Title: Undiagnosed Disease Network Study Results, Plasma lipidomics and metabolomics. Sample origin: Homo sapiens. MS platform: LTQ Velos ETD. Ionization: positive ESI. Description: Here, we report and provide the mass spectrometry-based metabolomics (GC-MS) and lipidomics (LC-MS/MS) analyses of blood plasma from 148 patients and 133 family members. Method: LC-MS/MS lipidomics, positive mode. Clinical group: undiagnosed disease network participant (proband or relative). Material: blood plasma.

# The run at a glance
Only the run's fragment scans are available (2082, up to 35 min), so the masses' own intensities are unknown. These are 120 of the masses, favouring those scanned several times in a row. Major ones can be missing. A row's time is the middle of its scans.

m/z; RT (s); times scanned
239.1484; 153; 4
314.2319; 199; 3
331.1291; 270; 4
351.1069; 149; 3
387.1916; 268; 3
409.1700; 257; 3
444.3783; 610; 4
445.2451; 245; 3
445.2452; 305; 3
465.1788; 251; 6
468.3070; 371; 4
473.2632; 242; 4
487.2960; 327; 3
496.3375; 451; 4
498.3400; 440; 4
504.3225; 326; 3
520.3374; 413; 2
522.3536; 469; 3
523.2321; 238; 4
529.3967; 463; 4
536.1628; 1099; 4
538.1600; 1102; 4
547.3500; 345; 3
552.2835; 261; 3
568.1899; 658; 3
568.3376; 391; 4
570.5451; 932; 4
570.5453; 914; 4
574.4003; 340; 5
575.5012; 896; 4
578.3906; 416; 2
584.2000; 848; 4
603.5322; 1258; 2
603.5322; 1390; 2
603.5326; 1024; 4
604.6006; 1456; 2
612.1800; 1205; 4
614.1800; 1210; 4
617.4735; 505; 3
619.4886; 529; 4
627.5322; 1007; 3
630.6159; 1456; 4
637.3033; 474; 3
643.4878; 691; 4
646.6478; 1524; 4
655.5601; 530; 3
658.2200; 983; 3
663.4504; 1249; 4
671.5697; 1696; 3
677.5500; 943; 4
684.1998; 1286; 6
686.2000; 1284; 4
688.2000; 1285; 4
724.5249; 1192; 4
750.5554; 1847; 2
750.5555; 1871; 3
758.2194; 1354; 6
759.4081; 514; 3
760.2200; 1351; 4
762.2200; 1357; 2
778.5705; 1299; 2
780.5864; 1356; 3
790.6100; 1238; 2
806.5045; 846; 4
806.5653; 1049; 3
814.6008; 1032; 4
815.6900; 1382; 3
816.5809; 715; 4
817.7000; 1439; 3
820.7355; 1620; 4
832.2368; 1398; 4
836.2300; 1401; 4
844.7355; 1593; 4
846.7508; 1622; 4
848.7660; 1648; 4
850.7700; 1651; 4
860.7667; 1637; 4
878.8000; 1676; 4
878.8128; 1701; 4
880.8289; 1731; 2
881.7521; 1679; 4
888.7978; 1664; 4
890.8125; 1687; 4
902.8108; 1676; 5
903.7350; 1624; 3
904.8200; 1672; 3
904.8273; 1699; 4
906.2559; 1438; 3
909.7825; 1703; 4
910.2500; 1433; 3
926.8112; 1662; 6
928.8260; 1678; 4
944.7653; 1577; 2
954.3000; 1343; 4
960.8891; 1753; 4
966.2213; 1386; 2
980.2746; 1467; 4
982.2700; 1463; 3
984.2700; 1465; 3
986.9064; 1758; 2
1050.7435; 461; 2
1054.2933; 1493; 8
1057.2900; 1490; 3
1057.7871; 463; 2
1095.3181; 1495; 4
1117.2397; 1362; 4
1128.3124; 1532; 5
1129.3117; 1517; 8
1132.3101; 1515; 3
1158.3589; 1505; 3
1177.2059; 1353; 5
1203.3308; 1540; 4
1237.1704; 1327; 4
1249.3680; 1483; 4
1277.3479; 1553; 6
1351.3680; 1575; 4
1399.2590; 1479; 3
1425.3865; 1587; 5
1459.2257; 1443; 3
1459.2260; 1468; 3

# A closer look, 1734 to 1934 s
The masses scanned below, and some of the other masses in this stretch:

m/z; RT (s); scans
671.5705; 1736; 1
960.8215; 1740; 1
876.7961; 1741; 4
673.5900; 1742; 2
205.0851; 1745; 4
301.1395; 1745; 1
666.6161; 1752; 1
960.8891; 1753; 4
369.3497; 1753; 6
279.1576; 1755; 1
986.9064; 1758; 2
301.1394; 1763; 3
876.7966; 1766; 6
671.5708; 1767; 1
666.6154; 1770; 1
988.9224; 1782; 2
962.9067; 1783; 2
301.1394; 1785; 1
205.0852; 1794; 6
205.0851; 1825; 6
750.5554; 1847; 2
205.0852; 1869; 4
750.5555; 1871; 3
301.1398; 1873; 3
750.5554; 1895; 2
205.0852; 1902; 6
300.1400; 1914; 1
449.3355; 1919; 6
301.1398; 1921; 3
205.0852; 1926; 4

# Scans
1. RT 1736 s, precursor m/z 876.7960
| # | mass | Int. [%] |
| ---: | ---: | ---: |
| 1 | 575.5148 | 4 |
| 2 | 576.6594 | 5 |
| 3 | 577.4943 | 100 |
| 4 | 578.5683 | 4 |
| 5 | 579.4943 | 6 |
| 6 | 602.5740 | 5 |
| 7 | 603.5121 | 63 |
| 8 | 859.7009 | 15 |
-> Composition C55H106NO6+; not identified further. A better scan would help confirm this. Some main peaks are unassigned, so the spectrum may be mixed.

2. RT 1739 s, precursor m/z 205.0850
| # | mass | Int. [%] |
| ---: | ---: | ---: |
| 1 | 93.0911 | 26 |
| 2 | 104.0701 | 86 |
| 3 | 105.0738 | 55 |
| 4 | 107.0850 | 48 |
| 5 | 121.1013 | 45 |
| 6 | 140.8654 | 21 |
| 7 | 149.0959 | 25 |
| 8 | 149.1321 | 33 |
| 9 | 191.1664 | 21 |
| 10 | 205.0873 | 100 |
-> Fragments with one fitting formula: 149.0959 C10H13O+, 121.1013 C9H13+, 107.0850 C8H11+.

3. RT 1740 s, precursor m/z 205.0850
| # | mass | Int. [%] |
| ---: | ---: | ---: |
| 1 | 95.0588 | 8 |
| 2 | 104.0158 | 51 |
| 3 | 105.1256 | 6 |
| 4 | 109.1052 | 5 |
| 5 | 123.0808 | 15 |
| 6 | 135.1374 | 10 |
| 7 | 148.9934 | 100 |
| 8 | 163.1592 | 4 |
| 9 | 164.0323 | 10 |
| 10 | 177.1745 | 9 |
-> Composition C12H13O3+; not identified further. A better scan would help confirm this. Some main peaks are unassigned, so the spectrum may be mixed.

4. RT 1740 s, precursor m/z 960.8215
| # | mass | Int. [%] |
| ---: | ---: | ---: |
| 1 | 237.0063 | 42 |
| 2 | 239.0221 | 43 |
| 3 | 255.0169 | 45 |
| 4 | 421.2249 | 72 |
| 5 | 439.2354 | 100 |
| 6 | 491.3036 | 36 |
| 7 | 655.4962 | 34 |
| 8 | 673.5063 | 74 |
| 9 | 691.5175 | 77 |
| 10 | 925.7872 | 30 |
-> Losses from the precursor: H2O + NH3 to 925.7872.

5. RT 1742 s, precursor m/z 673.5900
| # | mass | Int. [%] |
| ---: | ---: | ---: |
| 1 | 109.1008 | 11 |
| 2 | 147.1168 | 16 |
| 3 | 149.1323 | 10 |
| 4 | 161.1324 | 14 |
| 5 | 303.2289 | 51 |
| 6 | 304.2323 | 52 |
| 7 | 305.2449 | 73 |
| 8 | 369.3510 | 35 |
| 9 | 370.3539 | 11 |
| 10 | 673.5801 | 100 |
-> Fragments with one fitting formula: 161.1324 C12H17+, 149.1323 C11H17+, 147.1168 C11H15+, 109.1008 C8H13+.

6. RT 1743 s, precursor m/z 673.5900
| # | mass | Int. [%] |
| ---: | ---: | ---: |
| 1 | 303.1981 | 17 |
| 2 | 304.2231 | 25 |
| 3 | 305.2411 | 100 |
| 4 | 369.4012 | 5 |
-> Best ion formula, uncertain: C45H78NaO2+. A better scan would help confirm this. Some main peaks are unassigned, so the spectrum may be mixed.

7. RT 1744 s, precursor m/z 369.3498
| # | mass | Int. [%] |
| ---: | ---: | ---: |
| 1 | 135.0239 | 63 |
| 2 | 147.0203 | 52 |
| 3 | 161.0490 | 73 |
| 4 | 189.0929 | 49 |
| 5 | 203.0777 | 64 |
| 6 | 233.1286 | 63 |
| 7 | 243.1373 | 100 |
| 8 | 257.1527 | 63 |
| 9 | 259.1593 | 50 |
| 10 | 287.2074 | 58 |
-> Composition C27H45+; not identified further. A better scan would help confirm this. Some main peaks are unassigned, so the spectrum may be mixed.

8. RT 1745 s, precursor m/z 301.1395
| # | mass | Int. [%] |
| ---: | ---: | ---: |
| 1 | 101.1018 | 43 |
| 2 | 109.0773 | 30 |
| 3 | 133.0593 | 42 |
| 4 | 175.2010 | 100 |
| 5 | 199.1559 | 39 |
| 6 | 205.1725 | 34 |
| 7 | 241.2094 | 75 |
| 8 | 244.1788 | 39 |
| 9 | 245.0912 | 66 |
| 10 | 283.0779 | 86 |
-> Best ion formula, uncertain: C16H22NaO4+. A better scan would help confirm this.

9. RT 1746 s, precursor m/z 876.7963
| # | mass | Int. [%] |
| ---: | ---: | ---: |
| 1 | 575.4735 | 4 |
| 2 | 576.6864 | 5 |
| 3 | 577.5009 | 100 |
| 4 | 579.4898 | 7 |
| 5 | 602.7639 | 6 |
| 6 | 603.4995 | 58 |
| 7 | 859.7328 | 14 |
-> Best ion formula, uncertain: C55H106NO6+. A better scan would help confirm this.

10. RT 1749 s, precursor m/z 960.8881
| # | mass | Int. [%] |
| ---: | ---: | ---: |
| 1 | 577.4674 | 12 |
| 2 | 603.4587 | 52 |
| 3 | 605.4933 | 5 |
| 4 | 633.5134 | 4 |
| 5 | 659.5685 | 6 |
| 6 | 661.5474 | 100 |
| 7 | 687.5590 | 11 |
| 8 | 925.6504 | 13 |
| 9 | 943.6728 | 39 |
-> Best ion formula, uncertain: C61H118NO6+. A better scan would help confirm this. Some main peaks are unassigned, so the spectrum may be mixed.

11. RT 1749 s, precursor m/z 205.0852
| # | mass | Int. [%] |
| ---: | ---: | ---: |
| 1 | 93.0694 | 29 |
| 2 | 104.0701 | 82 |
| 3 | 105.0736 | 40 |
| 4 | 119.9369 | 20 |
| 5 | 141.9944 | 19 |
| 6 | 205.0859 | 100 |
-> Composition C12H13O3+; not identified further. A better scan would help confirm this.

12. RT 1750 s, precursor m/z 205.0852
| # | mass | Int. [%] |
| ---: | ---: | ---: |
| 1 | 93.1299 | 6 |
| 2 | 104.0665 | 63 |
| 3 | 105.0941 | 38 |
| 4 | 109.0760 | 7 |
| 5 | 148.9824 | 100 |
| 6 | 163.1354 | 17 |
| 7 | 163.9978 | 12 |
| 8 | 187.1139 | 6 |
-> Best ion formula, uncertain: C12H13O3+. A better scan would help confirm this. Some main peaks are unassigned, so the spectrum may be mixed.

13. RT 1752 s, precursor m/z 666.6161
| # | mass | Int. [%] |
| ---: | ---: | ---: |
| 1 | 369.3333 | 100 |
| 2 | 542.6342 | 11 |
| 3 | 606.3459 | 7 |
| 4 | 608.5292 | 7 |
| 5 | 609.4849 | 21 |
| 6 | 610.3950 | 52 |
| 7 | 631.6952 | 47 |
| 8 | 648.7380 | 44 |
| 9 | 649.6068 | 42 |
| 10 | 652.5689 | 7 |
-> Best ion formula, uncertain: C45H80NO2+. A better scan would help confirm this. Some main peaks are unassigned, so the spectrum may be mixed.

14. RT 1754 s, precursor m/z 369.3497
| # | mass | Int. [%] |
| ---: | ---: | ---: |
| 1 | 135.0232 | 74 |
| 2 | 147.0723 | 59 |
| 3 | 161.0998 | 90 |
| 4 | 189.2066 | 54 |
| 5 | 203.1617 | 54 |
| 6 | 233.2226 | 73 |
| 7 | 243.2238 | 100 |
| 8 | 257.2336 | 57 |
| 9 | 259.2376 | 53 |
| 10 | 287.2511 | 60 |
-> Best ion formula, uncertain: C27H45+. A better scan would help confirm this. Some main peaks are unassigned, so the spectrum may be mixed.

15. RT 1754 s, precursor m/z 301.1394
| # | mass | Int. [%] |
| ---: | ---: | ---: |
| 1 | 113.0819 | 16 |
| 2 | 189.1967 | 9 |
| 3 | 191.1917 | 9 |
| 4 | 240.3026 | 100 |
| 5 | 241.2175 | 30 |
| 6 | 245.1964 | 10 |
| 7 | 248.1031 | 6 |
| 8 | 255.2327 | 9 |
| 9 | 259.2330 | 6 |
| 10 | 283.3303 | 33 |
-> Best ion formula, uncertain: C16H22NaO4+. A better scan would help confirm this.

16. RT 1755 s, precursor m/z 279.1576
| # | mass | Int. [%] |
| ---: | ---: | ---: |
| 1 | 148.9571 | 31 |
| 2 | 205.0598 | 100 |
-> Composition C16H23O4+; not identified further. A better scan would help confirm this. Some main peaks are unassigned, so the spectrum may be mixed.

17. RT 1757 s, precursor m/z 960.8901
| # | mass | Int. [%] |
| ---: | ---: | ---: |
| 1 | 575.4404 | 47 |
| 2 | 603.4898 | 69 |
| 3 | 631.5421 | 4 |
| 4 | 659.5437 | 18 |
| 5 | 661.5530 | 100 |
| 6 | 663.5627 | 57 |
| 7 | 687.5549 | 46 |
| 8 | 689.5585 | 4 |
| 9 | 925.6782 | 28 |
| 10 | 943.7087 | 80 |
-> Best ion formula, uncertain: C61H118NO6+. Some main peaks are unassigned, so the spectrum may be mixed.

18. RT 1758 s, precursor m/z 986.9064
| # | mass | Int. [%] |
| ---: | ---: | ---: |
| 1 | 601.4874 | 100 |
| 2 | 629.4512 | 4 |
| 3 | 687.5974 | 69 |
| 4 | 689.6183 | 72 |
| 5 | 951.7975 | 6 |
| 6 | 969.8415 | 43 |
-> Best ion formula, uncertain: C63H120NO6+. Some main peaks are unassigned, so the spectrum may be mixed.

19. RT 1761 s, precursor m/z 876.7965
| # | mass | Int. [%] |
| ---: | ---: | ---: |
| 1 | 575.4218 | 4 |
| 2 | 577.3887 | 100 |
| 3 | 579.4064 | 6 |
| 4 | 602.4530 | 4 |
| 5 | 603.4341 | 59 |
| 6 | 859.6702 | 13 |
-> Best ion formula, uncertain: C55H106NO6+. Some main peaks are unassigned, so the spectrum may be mixed.

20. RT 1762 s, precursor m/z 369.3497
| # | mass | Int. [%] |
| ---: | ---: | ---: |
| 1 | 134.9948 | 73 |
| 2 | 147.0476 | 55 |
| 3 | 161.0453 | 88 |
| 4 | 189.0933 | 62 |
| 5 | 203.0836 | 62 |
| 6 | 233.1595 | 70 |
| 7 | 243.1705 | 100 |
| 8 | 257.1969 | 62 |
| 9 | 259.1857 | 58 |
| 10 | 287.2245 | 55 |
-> Composition C27H45+; not identified further. A better scan would help confirm this. Some main peaks are unassigned, so the spectrum may be mixed.

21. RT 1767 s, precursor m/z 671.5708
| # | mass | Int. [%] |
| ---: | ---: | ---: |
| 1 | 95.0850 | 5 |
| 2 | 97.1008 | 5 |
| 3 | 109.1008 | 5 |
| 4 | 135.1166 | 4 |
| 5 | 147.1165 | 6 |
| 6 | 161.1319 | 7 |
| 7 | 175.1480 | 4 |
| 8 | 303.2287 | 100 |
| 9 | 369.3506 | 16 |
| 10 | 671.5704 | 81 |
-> Peaks explained: 369.3506 C27H45+, 303.2287 C18H32NaO2+, 161.1319 C12H17+. Tentatively the lipid CE 18:2 (C45H76O2, [M+Na]+).

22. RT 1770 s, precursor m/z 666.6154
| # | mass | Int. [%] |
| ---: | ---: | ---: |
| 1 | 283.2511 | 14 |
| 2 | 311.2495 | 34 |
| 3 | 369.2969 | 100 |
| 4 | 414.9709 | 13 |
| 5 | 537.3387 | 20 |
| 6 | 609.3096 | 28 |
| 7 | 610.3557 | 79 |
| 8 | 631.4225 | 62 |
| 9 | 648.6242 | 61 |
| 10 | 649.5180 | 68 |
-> Elutes with scan 21, and together they fit one molecule, C45H76O2, as [M+Na]+ there and [M+NH4]+ here. That would make the ion C45H80NO2+.

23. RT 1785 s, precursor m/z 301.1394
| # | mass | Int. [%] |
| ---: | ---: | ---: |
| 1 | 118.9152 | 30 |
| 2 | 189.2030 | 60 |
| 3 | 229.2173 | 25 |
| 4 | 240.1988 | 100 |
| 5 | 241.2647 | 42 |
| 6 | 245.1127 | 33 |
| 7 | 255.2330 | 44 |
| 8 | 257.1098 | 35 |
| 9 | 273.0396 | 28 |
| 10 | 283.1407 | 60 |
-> Best ion formula, uncertain: C16H22NaO4+. A better scan would help confirm this.

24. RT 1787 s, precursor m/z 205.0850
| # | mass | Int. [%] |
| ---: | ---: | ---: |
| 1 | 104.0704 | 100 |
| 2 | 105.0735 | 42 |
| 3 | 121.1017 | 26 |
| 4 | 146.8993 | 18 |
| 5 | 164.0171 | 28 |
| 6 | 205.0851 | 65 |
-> Composition C12H13O3+; not identified further. A better scan would help confirm this.

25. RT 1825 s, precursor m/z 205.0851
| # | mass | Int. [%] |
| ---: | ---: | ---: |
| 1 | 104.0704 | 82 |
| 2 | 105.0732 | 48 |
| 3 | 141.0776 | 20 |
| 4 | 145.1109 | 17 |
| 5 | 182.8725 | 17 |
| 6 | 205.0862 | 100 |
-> Best ion formula, uncertain: C12H13O3+. A better scan would help confirm this.

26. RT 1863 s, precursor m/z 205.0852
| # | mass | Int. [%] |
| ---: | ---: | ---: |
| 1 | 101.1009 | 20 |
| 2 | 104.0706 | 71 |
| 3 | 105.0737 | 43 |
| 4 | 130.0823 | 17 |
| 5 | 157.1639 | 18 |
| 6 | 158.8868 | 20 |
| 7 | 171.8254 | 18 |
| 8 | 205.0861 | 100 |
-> Best ion formula, uncertain: C12H13O3+. A better scan would help confirm this.

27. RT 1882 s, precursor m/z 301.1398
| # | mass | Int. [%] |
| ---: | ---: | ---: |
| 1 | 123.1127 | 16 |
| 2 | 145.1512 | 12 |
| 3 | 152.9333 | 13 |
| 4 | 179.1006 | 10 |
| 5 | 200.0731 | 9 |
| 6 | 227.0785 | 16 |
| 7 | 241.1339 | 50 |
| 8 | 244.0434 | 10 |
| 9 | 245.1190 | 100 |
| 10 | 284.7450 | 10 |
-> Best ion formula, uncertain: C16H22NaO4+. A better scan would help confirm this.

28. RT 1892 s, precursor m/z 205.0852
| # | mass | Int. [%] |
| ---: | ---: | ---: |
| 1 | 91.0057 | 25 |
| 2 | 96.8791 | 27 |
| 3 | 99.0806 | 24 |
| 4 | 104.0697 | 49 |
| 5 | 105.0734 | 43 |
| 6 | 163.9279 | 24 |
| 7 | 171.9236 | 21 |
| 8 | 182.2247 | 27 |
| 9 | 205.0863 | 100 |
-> Best ion formula, uncertain: C12H13O3+. A better scan would help confirm this.

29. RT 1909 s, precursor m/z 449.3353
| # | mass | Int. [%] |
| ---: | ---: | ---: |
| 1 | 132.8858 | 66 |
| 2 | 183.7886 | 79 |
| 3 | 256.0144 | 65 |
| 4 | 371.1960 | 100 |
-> Best ion formula, uncertain: C26H45N2O4+. A better scan would help confirm this.

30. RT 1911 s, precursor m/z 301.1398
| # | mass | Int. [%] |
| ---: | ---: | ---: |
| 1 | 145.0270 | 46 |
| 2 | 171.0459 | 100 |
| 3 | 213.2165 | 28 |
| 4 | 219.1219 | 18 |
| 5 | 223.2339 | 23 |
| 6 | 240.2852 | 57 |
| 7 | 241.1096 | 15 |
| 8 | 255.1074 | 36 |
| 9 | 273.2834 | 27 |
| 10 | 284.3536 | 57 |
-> Best ion formula, uncertain: C16H22NaO4+. A better scan would help confirm this.

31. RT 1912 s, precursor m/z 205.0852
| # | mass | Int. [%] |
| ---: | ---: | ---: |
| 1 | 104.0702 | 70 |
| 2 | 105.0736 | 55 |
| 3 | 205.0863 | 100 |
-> Best ion formula, uncertain: C12H13O3+. A better scan would help confirm this.

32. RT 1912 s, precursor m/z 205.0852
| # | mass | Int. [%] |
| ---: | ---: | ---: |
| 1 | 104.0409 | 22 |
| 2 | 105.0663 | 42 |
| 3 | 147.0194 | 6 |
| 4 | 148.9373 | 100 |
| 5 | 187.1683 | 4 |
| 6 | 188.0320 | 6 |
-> Best ion formula, uncertain: C12H13O3+. A better scan would help confirm this. Some main peaks are unassigned, so the spectrum may be mixed.

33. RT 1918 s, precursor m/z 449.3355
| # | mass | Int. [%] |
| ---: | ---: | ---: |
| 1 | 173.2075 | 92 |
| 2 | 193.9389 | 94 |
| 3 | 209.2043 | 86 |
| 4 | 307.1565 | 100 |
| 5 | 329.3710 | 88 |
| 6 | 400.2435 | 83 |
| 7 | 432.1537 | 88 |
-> Best ion formula, uncertain: C26H45N2O4+. A better scan would help confirm this.

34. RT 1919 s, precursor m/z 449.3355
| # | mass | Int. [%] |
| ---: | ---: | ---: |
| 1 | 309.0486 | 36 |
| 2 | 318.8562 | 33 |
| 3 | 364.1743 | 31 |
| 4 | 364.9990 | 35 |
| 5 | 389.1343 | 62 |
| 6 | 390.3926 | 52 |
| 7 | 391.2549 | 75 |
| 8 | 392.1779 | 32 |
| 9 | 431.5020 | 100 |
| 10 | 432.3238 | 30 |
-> Best ion formula, uncertain: C26H45N2O4+. A better scan would help confirm this. Some main peaks are unassigned, so the spectrum may be mixed.

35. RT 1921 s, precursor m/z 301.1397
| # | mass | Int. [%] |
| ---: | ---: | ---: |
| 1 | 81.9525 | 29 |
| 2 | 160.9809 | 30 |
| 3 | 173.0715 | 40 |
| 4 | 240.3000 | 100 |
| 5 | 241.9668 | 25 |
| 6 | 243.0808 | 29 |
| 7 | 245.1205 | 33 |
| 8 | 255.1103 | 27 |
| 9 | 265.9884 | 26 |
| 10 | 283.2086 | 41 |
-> Best ion formula, uncertain: C16H22NaO4+. A better scan would help confirm this.

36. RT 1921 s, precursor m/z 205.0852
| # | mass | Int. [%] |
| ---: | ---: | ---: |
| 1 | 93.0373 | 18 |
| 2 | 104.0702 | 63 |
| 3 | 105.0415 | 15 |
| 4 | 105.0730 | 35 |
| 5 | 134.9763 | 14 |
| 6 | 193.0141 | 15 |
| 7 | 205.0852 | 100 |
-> Best ion formula, uncertain: C12H13O3+. A better scan would help confirm this.

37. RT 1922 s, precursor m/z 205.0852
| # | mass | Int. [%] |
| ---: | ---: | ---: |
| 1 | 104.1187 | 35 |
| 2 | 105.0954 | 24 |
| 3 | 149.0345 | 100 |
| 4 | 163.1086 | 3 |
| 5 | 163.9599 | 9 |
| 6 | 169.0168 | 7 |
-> Composition C12H13O3+; not identified further. A better scan would help confirm this. Some main peaks are unassigned, so the spectrum may be mixed.

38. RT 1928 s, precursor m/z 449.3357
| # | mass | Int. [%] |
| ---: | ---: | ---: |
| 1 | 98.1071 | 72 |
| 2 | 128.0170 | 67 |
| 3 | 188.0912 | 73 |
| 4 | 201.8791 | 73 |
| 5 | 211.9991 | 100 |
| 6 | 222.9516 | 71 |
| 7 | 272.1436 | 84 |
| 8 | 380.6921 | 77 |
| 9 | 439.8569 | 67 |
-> Best ion formula, uncertain: C26H45N2O4+. A better scan would help confirm this.

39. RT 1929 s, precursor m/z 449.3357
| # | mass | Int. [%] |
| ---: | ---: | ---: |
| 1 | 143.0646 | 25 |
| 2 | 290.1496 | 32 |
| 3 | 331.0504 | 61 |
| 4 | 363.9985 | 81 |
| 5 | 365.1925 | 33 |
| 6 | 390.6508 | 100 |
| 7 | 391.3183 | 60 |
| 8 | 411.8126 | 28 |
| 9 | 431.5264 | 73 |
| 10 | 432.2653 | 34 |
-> Best ion formula, uncertain: C26H45N2O4+. A better scan would help confirm this. Some main peaks are unassigned, so the spectrum may be mixed.

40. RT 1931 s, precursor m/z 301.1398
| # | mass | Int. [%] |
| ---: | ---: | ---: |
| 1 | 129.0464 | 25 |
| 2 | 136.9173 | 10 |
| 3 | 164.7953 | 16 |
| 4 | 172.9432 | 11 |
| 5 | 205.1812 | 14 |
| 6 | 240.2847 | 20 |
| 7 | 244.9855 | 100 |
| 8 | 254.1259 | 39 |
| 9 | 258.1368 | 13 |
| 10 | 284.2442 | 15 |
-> Best ion formula, uncertain: C16H22NaO4+. A better scan would help confirm this.

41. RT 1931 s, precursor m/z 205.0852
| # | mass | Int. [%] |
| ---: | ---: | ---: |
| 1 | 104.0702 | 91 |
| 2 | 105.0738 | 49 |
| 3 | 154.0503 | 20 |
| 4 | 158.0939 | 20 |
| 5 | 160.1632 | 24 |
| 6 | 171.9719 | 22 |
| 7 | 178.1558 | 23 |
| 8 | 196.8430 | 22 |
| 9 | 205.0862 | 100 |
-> Composition C12H13O3+; not identified further. A better scan would help confirm this.

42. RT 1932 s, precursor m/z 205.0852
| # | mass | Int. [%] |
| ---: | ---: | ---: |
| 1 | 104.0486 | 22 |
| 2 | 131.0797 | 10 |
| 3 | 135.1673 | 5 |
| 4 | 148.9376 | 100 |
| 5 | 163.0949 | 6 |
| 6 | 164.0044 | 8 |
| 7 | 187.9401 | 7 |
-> Best ion formula, uncertain: C12H13O3+. A better scan would help confirm this. Some main peaks are unassigned, so the spectrum may be mixed.

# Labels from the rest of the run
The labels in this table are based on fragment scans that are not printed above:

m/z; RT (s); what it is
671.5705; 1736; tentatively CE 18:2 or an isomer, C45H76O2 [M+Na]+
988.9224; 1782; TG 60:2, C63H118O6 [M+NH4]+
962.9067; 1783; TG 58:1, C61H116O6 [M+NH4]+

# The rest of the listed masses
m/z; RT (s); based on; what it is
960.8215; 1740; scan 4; unlabelled
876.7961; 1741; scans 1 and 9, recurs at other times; probably C55H106NO6+ (the spectrum may be mixed) (perhaps background, or a peak's tail)
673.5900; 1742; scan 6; tentatively C45H78NaO2+ (the spectrum may be mixed)
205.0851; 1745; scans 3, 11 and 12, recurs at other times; probably C12H13O3+ (the spectrum may be mixed) (perhaps background, or a peak's tail)
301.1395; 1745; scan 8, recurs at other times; tentatively C16H22NaO4+ (perhaps background, or a peak's tail)
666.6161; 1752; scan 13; tentatively C45H80NO2+ (the spectrum may be mixed)
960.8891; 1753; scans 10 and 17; tentatively C61H118NO6+ (the spectrum may be mixed)
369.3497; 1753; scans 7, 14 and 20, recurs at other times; probably C27H45+ (the spectrum may be mixed) (perhaps background, or a peak's tail)
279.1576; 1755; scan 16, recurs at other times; probably C16H23O4+ (the spectrum may be mixed) (perhaps background, or a peak's tail)
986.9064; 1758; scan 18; tentatively C63H120NO6+ (the spectrum may be mixed)
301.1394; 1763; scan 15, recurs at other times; tentatively C16H22NaO4+ (perhaps background, or a peak's tail)
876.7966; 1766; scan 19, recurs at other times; tentatively C55H106NO6+ (the spectrum may be mixed) (perhaps background, or a peak's tail)
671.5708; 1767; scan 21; tentatively CE 18:2, C45H76O2 [M+Na]+
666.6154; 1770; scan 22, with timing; probably [M+NH4]+ of the molecule that gives 671.5708 (tentatively CE 18:2)
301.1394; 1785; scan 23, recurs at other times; tentatively C16H22NaO4+ (perhaps background, or a peak's tail)
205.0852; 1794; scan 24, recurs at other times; probably C12H13O3+ (perhaps background, or a peak's tail)
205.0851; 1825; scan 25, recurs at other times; tentatively C12H13O3+ (perhaps background, or a peak's tail)
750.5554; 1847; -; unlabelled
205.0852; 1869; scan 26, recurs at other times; tentatively C12H13O3+ (perhaps background, or a peak's tail)
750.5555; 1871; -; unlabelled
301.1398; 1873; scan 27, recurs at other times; tentatively C16H22NaO4+ (perhaps background, or a peak's tail)
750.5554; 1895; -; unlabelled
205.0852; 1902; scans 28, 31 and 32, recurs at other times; tentatively C12H13O3+ (perhaps background, or a peak's tail)
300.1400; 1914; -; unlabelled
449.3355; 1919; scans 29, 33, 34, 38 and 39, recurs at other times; tentatively C26H45N2O4+ (perhaps background, or a peak's tail)
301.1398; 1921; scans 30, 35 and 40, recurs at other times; tentatively C16H22NaO4+ (perhaps background, or a peak's tail)
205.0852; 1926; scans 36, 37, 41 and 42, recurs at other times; tentatively C12H13O3+ (perhaps background, or a peak's tail)

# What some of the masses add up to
- At 1767 s, 2 masses probably come from one molecule, tentatively CE 18:2 (C45H76O2): 671.5708 [M+Na]+ and 666.6154 [M+NH4]+.